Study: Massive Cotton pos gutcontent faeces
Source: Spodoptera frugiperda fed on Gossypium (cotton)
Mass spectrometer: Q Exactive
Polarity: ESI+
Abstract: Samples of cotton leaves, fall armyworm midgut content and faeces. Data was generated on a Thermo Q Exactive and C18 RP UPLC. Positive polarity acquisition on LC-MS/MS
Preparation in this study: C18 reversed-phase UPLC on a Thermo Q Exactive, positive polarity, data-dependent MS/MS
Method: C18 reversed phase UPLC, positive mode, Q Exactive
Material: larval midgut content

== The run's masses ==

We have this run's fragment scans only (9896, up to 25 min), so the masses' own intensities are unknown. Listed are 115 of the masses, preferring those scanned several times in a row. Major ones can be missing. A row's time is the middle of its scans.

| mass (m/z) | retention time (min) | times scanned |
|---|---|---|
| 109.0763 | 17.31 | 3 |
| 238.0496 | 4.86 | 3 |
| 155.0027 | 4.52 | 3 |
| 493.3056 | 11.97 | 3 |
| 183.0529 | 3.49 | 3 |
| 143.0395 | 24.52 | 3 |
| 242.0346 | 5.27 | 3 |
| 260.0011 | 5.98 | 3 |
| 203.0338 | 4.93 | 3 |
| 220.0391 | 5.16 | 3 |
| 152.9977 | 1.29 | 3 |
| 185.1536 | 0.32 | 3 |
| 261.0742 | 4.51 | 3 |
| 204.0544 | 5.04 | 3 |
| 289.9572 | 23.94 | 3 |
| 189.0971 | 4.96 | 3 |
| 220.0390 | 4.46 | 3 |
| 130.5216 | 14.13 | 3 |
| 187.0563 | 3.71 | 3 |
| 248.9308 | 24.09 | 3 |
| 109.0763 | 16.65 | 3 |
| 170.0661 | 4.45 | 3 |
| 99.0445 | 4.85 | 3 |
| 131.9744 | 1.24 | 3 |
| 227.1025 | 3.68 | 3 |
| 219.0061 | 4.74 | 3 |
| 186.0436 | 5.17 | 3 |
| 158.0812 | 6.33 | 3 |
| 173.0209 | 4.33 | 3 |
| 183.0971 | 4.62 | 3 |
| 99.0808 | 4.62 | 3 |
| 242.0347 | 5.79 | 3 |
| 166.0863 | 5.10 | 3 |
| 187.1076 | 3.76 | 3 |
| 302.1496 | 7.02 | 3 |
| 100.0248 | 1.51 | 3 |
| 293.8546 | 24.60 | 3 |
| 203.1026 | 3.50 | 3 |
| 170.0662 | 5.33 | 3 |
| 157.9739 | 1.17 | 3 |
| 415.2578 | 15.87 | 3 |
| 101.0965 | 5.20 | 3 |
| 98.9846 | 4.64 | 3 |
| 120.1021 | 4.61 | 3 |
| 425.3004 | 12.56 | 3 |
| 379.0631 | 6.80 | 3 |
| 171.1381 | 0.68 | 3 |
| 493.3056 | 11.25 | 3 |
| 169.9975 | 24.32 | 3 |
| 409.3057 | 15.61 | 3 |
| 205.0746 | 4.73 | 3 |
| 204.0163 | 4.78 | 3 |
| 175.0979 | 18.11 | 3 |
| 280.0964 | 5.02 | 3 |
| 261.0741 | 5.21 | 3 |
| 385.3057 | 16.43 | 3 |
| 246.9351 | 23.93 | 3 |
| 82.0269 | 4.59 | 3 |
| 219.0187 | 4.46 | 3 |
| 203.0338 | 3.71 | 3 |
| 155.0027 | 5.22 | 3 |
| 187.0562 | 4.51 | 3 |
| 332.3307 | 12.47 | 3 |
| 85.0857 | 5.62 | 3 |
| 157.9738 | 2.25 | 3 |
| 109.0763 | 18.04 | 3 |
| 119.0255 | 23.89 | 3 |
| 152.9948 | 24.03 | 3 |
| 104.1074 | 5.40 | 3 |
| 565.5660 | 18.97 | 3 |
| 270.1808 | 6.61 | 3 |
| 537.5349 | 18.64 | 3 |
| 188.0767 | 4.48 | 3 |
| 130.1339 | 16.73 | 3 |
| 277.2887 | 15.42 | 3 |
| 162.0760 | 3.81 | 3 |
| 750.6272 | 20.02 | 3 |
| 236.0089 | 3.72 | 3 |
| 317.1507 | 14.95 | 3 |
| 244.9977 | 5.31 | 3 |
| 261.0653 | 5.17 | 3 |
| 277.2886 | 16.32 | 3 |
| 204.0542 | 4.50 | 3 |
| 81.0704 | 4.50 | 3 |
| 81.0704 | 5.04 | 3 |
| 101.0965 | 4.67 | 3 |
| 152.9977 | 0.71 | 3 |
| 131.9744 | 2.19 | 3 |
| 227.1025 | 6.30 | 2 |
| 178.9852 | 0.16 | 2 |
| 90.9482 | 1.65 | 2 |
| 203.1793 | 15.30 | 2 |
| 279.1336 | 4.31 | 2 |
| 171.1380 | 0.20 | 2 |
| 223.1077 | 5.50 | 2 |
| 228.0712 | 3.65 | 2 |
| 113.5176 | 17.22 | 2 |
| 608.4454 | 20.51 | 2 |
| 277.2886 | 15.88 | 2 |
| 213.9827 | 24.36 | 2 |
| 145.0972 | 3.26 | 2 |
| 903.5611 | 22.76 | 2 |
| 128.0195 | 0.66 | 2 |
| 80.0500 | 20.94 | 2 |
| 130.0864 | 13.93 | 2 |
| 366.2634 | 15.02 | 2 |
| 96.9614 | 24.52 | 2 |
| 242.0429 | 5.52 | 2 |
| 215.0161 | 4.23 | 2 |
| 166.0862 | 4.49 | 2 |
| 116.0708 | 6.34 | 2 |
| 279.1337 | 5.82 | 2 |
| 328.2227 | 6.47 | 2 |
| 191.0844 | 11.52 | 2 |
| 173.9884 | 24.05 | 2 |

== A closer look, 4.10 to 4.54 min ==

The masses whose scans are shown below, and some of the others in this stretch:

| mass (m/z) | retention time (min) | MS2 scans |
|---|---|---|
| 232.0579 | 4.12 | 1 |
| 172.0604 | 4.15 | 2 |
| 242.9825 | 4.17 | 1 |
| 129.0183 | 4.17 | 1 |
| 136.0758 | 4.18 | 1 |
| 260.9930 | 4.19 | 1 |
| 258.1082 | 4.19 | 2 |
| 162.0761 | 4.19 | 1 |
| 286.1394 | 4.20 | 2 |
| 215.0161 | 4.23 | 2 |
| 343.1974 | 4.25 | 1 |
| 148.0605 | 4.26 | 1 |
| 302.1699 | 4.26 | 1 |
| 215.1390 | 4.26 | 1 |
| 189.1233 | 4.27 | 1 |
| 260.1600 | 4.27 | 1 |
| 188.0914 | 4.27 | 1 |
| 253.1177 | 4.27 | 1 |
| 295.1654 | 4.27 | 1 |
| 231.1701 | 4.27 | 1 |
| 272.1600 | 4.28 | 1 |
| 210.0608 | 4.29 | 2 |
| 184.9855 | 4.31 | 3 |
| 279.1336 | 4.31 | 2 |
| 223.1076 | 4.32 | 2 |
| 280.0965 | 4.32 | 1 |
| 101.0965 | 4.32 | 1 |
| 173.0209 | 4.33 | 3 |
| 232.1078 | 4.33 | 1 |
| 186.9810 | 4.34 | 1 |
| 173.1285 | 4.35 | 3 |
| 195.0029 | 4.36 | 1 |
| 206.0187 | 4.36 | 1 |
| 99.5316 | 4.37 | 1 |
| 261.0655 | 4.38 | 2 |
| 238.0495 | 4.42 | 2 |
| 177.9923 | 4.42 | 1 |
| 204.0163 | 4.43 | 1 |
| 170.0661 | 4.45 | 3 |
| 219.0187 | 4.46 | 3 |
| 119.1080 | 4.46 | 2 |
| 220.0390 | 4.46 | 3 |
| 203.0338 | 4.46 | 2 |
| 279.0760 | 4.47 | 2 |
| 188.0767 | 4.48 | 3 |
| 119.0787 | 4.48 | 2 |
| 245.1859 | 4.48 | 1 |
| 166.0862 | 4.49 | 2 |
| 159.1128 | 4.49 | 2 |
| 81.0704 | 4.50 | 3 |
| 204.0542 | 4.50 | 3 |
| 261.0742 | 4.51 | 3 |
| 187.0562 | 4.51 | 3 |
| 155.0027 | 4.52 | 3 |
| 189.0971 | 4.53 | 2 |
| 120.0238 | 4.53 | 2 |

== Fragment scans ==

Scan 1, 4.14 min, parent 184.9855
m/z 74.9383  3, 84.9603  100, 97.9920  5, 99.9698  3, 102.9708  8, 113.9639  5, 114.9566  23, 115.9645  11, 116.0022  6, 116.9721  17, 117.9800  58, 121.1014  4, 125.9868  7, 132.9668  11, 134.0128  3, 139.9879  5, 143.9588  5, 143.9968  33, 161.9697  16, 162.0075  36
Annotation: Likely inorganic or metal-containing ion.

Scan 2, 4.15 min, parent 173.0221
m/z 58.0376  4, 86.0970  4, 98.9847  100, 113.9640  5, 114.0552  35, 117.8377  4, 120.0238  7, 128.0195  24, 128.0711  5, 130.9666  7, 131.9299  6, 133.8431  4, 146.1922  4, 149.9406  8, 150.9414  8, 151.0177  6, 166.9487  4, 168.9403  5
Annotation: Likely formula C3H9O6P ([M+H]+, ion C3H10O6P+).
Ranked candidates for C3H9O6P [M+H]+: Glycerol 2-phosphate, O=P(O)(O)OC(CO)CO: 0.18 | Glycerol 3-phosphate, O=P(O)(O)OCC(O)CO: 0.04 | other: 0.78
Assigned peaks: 98.9847 = H4O4P+

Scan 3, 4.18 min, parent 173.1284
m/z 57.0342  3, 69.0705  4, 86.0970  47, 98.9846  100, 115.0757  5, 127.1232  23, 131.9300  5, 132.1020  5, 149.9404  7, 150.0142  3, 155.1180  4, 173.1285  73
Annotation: The ion is C8H17N2O2+. A better scan would help confirm this.

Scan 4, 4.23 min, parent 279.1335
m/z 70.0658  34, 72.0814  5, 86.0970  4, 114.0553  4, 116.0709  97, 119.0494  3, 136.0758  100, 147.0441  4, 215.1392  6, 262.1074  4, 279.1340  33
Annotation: Likely formula C14H18N2O4 ([M+H]+, ion C14H19N2O4+). Class: Carboxylic acids and derivatives.
Assigned peaks: 279.1340 = precursor | 262.1074 = C14H16NO4+ | 136.0758 = C8H10NO+ | 116.0709 = C5H10NO2+ | 86.0970 = C5H12N+ | 72.0814 = C4H10N+ | 70.0658 = C4H8N+

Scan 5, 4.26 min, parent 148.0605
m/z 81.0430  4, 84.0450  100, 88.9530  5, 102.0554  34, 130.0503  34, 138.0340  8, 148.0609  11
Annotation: The ion is C5H10NO4+. Class: Carboxylic acids and derivatives. Possibly formed in the source.
Assigned peaks: 148.0609 = precursor | 130.0503 = C5H8NO3+ | 102.0554 = C4H8NO2+ | 84.0450 = C4H6NO+

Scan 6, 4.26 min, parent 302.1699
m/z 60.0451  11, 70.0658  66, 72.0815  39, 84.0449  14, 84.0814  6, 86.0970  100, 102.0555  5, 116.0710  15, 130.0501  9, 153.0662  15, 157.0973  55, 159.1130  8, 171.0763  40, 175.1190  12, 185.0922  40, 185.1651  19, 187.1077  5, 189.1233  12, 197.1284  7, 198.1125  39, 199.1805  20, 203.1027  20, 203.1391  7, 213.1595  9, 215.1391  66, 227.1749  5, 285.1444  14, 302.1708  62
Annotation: Likely formula C13H23N3O5 ([M+H]+, ion C13H24N3O5+).
Assigned peaks: 302.1708 = precursor | 285.1444 = C13H21N2O5+ | 215.1391 = C10H19N2O3+ | 213.1595 = C11H21N2O2+ | 203.1391 = C9H19N2O3+ | 203.1027 = C8H15N2O4+ | 199.1805 = C11H23N2O+ | 198.1125 = C10H16NO3+ | 197.1284 = C10H17N2O2+ | 189.1233 = C8H17N2O3+ | 187.1077 = C8H15N2O3+ | 185.1651 = C10H21N2O+ | 185.0922 = C8H13N2O3+ | 171.0763 = C7H11N2O3+ | 159.1130 = C7H15N2O2+ | 157.0973 = C7H13N2O2+ | 153.0662 = C7H9N2O2+ | 130.0501 = C5H8NO3+ | 116.0710 = C5H10NO2+ | 102.0555 = C4H8NO2+ | 86.0970 = C5H12N+ | 84.0814 = C5H10N+ | 84.0449 = C4H6NO+ | 72.0815 = C4H10N+ | 70.0658 = C4H8N+ | 60.0451 = C2H6NO+

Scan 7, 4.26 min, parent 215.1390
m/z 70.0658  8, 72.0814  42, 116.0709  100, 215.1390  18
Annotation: The ion is C10H19N2O3+. Class: Carboxylic acids and derivatives. Possibly formed in the source.
Assigned peaks: 215.1390 = precursor | 116.0709 = C5H10NO2+ | 72.0814 = C4H10N+ | 70.0658 = C4H8N+

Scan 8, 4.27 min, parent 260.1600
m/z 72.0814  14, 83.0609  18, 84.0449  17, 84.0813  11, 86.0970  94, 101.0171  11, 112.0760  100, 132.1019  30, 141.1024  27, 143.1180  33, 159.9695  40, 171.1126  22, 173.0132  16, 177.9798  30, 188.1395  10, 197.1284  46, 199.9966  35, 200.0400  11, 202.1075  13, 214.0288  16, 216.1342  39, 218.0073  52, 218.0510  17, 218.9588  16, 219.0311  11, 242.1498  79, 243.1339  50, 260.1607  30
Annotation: The ion is C11H22N3O4+. Class: Carboxylic acids and derivatives.
Assigned peaks: 260.1607 = precursor | 243.1339 = C11H19N2O4+ | 242.1498 = C11H20N3O3+ | 216.1342 = C9H18N3O3+ | 202.1075 = C9H16NO4+ | 197.1284 = C10H17N2O2+ | 188.1395 = C8H18N3O2+ | 171.1126 = C8H15N2O2+ | 143.1180 = C7H15N2O+ | 141.1024 = C7H13N2O+ | 132.1019 = C6H14NO2+ | 112.0760 = C6H10NO+ | 86.0970 = C5H12N+ | 84.0813 = C5H10N+ | 84.0449 = C4H6NO+ | 83.0609 = C4H7N2+ | 72.0814 = C4H10N+

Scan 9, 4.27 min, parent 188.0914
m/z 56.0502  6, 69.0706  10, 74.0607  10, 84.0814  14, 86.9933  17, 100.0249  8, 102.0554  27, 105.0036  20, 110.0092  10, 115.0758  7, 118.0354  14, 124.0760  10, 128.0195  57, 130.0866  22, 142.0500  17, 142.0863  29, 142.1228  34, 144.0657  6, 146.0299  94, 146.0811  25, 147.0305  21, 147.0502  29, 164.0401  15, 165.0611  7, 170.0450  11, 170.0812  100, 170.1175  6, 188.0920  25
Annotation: Likely formula C8H13NO4 ([M+H]+, ion C8H14NO4+).

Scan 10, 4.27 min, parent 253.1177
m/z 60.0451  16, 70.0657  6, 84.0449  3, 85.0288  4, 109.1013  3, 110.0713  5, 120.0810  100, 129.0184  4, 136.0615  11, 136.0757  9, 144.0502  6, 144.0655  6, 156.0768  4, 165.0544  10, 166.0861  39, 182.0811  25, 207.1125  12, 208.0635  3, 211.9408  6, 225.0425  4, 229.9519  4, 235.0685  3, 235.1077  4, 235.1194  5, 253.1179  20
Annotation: Ser-phe, NC(CO)C(=O)NC(Cc1ccccc1)C(=O)O or a close isomer (C12H16N2O4, [M+H]+). Class: Carboxylic acids and derivatives.
Assigned peaks: 253.1179 = precursor | 235.1077 = C12H15N2O3+ | 207.1125 = C11H15N2O2+ | 182.0811 = C9H12NO3+ | 166.0861 = C9H12NO2+ | 165.0544 = C9H9O3+ | 144.0655 = C6H10NO3+ | 136.0757 = C8H10NO+ | 136.0615 = C4H10NO4+ | 129.0184 = C5H5O4+ | 120.0810 = C8H10N+ | 85.0288 = C4H5O2+ | 70.0657 = C4H8N+ | 60.0451 = C2H6NO+

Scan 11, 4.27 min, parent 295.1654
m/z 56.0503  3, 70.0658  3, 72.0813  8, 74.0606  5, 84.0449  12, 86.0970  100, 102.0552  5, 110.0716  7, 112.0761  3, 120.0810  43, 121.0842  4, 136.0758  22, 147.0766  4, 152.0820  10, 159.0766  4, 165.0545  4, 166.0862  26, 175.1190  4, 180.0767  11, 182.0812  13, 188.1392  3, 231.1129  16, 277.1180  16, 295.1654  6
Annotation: [M+H]+ of C15H22N2O4; probably Ile-Tyr, CCC(C)C(N)C(=O)NC(Cc1ccc(O)cc1)C(=O)O or a near isomer. Class: Carboxylic acids and derivatives.
Assigned peaks: 295.1654 = precursor | 231.1129 = C13H15N2O2+ | 182.0812 = C9H12NO3+ | 166.0862 = C9H12NO2+ | 159.0766 = C6H11N2O3+ | 147.0766 = C5H11N2O3+ | 136.0758 = C8H10NO+ | 120.0810 = C8H10N+ | 102.0552 = C4H8NO2+ | 86.0970 = C5H12N+ | 84.0449 = C4H6NO+ | 74.0606 = C3H8NO+ | 72.0813 = C4H10N+

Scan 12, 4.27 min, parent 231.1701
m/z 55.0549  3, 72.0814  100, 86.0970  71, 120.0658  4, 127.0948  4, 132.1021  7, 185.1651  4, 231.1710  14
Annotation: Neutral formula C11H22N2O3 ([M+H]+); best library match ValylIsoleucine, SMILES C(NC(=O)C(N)C(C)C)(C(=O)O)C(C)CC. No standard was run, so an isomer is possible. Class: Carboxylic acids and derivatives.
Assigned peaks: 231.1710 = precursor | 185.1651 = C10H21N2O+ | 132.1021 = C6H14NO2+ | 86.0970 = C5H12N+ | 72.0814 = C4H10N+ | 55.0549 = C4H7+

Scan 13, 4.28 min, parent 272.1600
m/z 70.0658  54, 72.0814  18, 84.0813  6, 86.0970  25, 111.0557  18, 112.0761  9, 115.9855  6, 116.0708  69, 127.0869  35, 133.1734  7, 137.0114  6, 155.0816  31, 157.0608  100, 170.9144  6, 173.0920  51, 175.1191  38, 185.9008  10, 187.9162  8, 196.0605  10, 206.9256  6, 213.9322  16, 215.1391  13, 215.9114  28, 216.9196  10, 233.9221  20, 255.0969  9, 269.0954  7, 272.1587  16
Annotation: Likely formula C12H21N3O4 ([M+H]+, ion C12H22N3O4+). Class: Carboxylic acids and derivatives.
Ranked candidates for C12H21N3O4 [M+H]+: Val-Gly-Pro, CC(C)C(N)C(=O)NCC(=O)N1CCCC1C(=O)O: 0.14 | Val-Pro-Gly, CC(C)C(N)C(=O)N1CCCC1C(=O)NCC(=O)O: 0.06 | other: 0.80
Assigned peaks: 272.1587 = precursor | 215.1391 = C10H19N2O3+ | 173.0920 = C7H13N2O3+ | 157.0608 = C6H9N2O3+ | 155.0816 = C7H11N2O2+ | 127.0869 = C6H11N2O+ | 116.0708 = C5H10NO2+ | 112.0761 = C6H10NO+ | 111.0557 = C5H7N2O+ | 86.0970 = C5H12N+ | 84.0813 = C5H10N+ | 72.0814 = C4H10N+ | 70.0658 = C4H8N+

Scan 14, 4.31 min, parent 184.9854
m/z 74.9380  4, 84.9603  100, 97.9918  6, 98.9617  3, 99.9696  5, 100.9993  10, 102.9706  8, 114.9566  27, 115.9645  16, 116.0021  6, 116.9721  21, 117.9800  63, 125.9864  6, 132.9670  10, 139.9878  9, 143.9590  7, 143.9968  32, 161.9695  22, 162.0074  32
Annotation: Likely inorganic or metal-containing ion.

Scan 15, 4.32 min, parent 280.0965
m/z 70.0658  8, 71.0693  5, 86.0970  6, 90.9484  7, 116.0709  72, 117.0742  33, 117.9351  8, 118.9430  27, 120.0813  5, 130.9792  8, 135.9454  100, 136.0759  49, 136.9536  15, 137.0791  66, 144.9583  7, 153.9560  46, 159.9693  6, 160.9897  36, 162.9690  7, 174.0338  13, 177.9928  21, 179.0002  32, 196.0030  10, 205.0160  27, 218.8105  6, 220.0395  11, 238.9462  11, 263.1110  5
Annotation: Reads as iron adduct ion (FeC10H24O5+).

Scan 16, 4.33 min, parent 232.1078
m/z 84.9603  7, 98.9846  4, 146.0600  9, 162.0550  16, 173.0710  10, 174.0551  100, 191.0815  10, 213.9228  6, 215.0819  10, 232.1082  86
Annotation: The ion is C12H14N3O2+.
Assigned peaks: 232.1082 = precursor | 215.0819 = C12H11N2O2+ | 191.0815 = C10H11N2O2+ | 174.0551 = C10H8NO2+ | 173.0710 = C10H9N2O+ | 162.0550 = C9H8NO2+ | 146.0600 = C9H8NO+

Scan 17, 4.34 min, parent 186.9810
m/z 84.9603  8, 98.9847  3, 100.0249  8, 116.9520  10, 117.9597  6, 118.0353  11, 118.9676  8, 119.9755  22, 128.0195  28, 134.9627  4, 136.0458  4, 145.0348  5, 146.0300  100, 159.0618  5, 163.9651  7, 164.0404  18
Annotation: Likely inorganic or metal-containing ion. A better scan would help confirm this.

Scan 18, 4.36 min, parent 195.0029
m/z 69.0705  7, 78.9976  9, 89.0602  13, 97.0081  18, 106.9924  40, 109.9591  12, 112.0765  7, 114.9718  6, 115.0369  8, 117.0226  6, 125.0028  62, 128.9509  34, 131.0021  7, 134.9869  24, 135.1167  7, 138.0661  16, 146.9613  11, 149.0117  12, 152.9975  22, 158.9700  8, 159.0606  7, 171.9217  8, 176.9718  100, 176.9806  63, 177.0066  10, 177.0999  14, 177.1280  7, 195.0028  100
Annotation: This mass peaks at the same time as that of scan 2, and the two masses fit one molecule, C3H9O6P, as [M+H]+ there and [M+Na]+ here. Going by this scan only: Not annotated.

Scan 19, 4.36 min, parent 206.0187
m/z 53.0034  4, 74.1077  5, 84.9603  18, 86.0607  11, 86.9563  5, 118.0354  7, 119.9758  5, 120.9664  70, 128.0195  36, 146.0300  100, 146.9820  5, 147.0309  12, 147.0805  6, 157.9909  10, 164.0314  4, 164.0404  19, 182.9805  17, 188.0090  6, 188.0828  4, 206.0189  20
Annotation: Tentative composition C4H10NNaO5P+. Another ion of the same compound would help confirm this. Much of the strong signal is not assigned to this ion.

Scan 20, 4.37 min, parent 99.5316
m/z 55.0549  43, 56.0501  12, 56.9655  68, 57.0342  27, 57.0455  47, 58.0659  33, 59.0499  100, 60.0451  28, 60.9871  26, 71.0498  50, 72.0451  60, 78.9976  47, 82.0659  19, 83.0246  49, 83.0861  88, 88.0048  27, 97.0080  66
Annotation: Unassigned.

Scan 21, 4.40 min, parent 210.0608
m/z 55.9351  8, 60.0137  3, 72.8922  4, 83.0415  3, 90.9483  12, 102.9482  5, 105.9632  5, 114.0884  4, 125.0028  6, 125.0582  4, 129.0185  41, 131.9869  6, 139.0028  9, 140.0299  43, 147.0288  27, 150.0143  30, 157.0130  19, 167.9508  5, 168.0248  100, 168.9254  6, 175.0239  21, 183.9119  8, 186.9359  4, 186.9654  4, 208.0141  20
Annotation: The ion is C6H12NO7+.

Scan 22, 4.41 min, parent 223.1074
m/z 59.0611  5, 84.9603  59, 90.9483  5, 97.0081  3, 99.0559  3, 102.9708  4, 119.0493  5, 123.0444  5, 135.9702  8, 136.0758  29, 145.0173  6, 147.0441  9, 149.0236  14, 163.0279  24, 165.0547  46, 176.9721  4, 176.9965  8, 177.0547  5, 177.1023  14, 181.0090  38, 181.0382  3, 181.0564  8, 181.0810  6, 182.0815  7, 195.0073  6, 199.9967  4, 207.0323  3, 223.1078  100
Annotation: The ion is C11H15N2O3+. A better scan would help confirm this.

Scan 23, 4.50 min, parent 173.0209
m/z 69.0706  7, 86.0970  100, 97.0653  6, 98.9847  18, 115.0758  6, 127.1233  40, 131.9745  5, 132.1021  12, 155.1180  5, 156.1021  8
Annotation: Not annotated.

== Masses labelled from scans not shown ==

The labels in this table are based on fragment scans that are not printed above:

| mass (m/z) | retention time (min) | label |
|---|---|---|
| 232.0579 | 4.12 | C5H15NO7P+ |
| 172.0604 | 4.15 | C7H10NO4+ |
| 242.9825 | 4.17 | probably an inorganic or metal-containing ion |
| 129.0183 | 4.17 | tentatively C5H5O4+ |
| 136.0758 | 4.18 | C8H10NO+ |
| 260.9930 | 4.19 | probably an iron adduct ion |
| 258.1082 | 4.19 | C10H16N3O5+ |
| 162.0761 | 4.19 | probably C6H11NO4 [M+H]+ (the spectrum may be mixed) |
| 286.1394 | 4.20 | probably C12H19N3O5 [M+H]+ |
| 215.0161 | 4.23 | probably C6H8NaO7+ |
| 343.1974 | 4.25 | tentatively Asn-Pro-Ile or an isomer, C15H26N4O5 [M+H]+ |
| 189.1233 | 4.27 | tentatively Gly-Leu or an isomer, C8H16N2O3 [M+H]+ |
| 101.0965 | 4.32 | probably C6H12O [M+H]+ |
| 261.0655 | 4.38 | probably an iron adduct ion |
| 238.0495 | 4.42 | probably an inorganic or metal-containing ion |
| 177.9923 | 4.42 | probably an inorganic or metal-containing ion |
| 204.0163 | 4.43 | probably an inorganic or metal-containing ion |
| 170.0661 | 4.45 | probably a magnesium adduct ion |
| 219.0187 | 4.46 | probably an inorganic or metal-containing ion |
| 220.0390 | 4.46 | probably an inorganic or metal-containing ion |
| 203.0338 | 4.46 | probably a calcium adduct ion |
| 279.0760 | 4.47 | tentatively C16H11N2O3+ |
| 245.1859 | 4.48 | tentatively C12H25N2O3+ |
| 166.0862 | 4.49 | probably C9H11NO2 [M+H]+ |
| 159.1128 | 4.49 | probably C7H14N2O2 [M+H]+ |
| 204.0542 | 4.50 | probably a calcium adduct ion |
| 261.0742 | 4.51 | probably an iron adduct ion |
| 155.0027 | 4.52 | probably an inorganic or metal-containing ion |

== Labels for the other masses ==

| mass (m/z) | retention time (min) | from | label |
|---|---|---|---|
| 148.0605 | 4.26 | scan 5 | C5H10NO4+ |
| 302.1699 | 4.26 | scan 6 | probably C13H23N3O5 [M+H]+ |
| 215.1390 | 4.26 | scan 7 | C10H19N2O3+ |
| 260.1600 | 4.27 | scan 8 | C11H22N3O4+ |
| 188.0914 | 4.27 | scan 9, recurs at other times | probably C8H13NO4 [M+H]+ (perhaps background, or a peak's tail) |
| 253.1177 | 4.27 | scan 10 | Ser-phe or an isomer, C12H16N2O4 [M+H]+ |
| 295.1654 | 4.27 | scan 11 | likely Ile-Tyr or an isomer, C15H22N2O4 [M+H]+ |
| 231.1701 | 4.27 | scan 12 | putatively ValylIsoleucine or an isomer, C11H22N2O3 [M+H]+ |
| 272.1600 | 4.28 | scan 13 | probably C12H21N3O4 [M+H]+ |
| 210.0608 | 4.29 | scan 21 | probably C6H12NO7+ |
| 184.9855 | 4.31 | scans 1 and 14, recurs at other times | probably an inorganic or metal-containing ion (perhaps background, or a peak's tail) |
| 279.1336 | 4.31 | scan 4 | probably C14H18N2O4 [M+H]+ |
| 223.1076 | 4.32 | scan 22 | probably C11H15N2O3+ |
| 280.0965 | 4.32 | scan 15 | probably an iron adduct ion |
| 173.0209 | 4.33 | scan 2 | probably C3H9O6P [M+H]+ |
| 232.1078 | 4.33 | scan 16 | C12H14N3O2+ |
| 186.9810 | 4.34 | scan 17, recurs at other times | probably an inorganic or metal-containing ion (perhaps background, or a peak's tail) |
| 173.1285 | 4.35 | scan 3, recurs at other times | probably C8H17N2O2+ (perhaps background, or a peak's tail) |
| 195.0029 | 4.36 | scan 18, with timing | probably [M+Na]+ of the molecule that gives 173.0209 (C3H9O6P) |
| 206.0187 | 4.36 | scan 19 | tentatively C4H10NNaO5P+ (the spectrum may be mixed) |
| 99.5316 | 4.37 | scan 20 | unknown |
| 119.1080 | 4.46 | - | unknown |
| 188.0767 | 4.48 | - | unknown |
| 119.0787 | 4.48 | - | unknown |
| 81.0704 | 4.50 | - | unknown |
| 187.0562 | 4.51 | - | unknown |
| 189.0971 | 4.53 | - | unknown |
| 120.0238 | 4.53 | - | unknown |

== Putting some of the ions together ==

- At 4.33 min, 2 masses probably come from one molecule, C3H9O6P: 173.0209 [M+H]+ and 195.0029 [M+Na]+.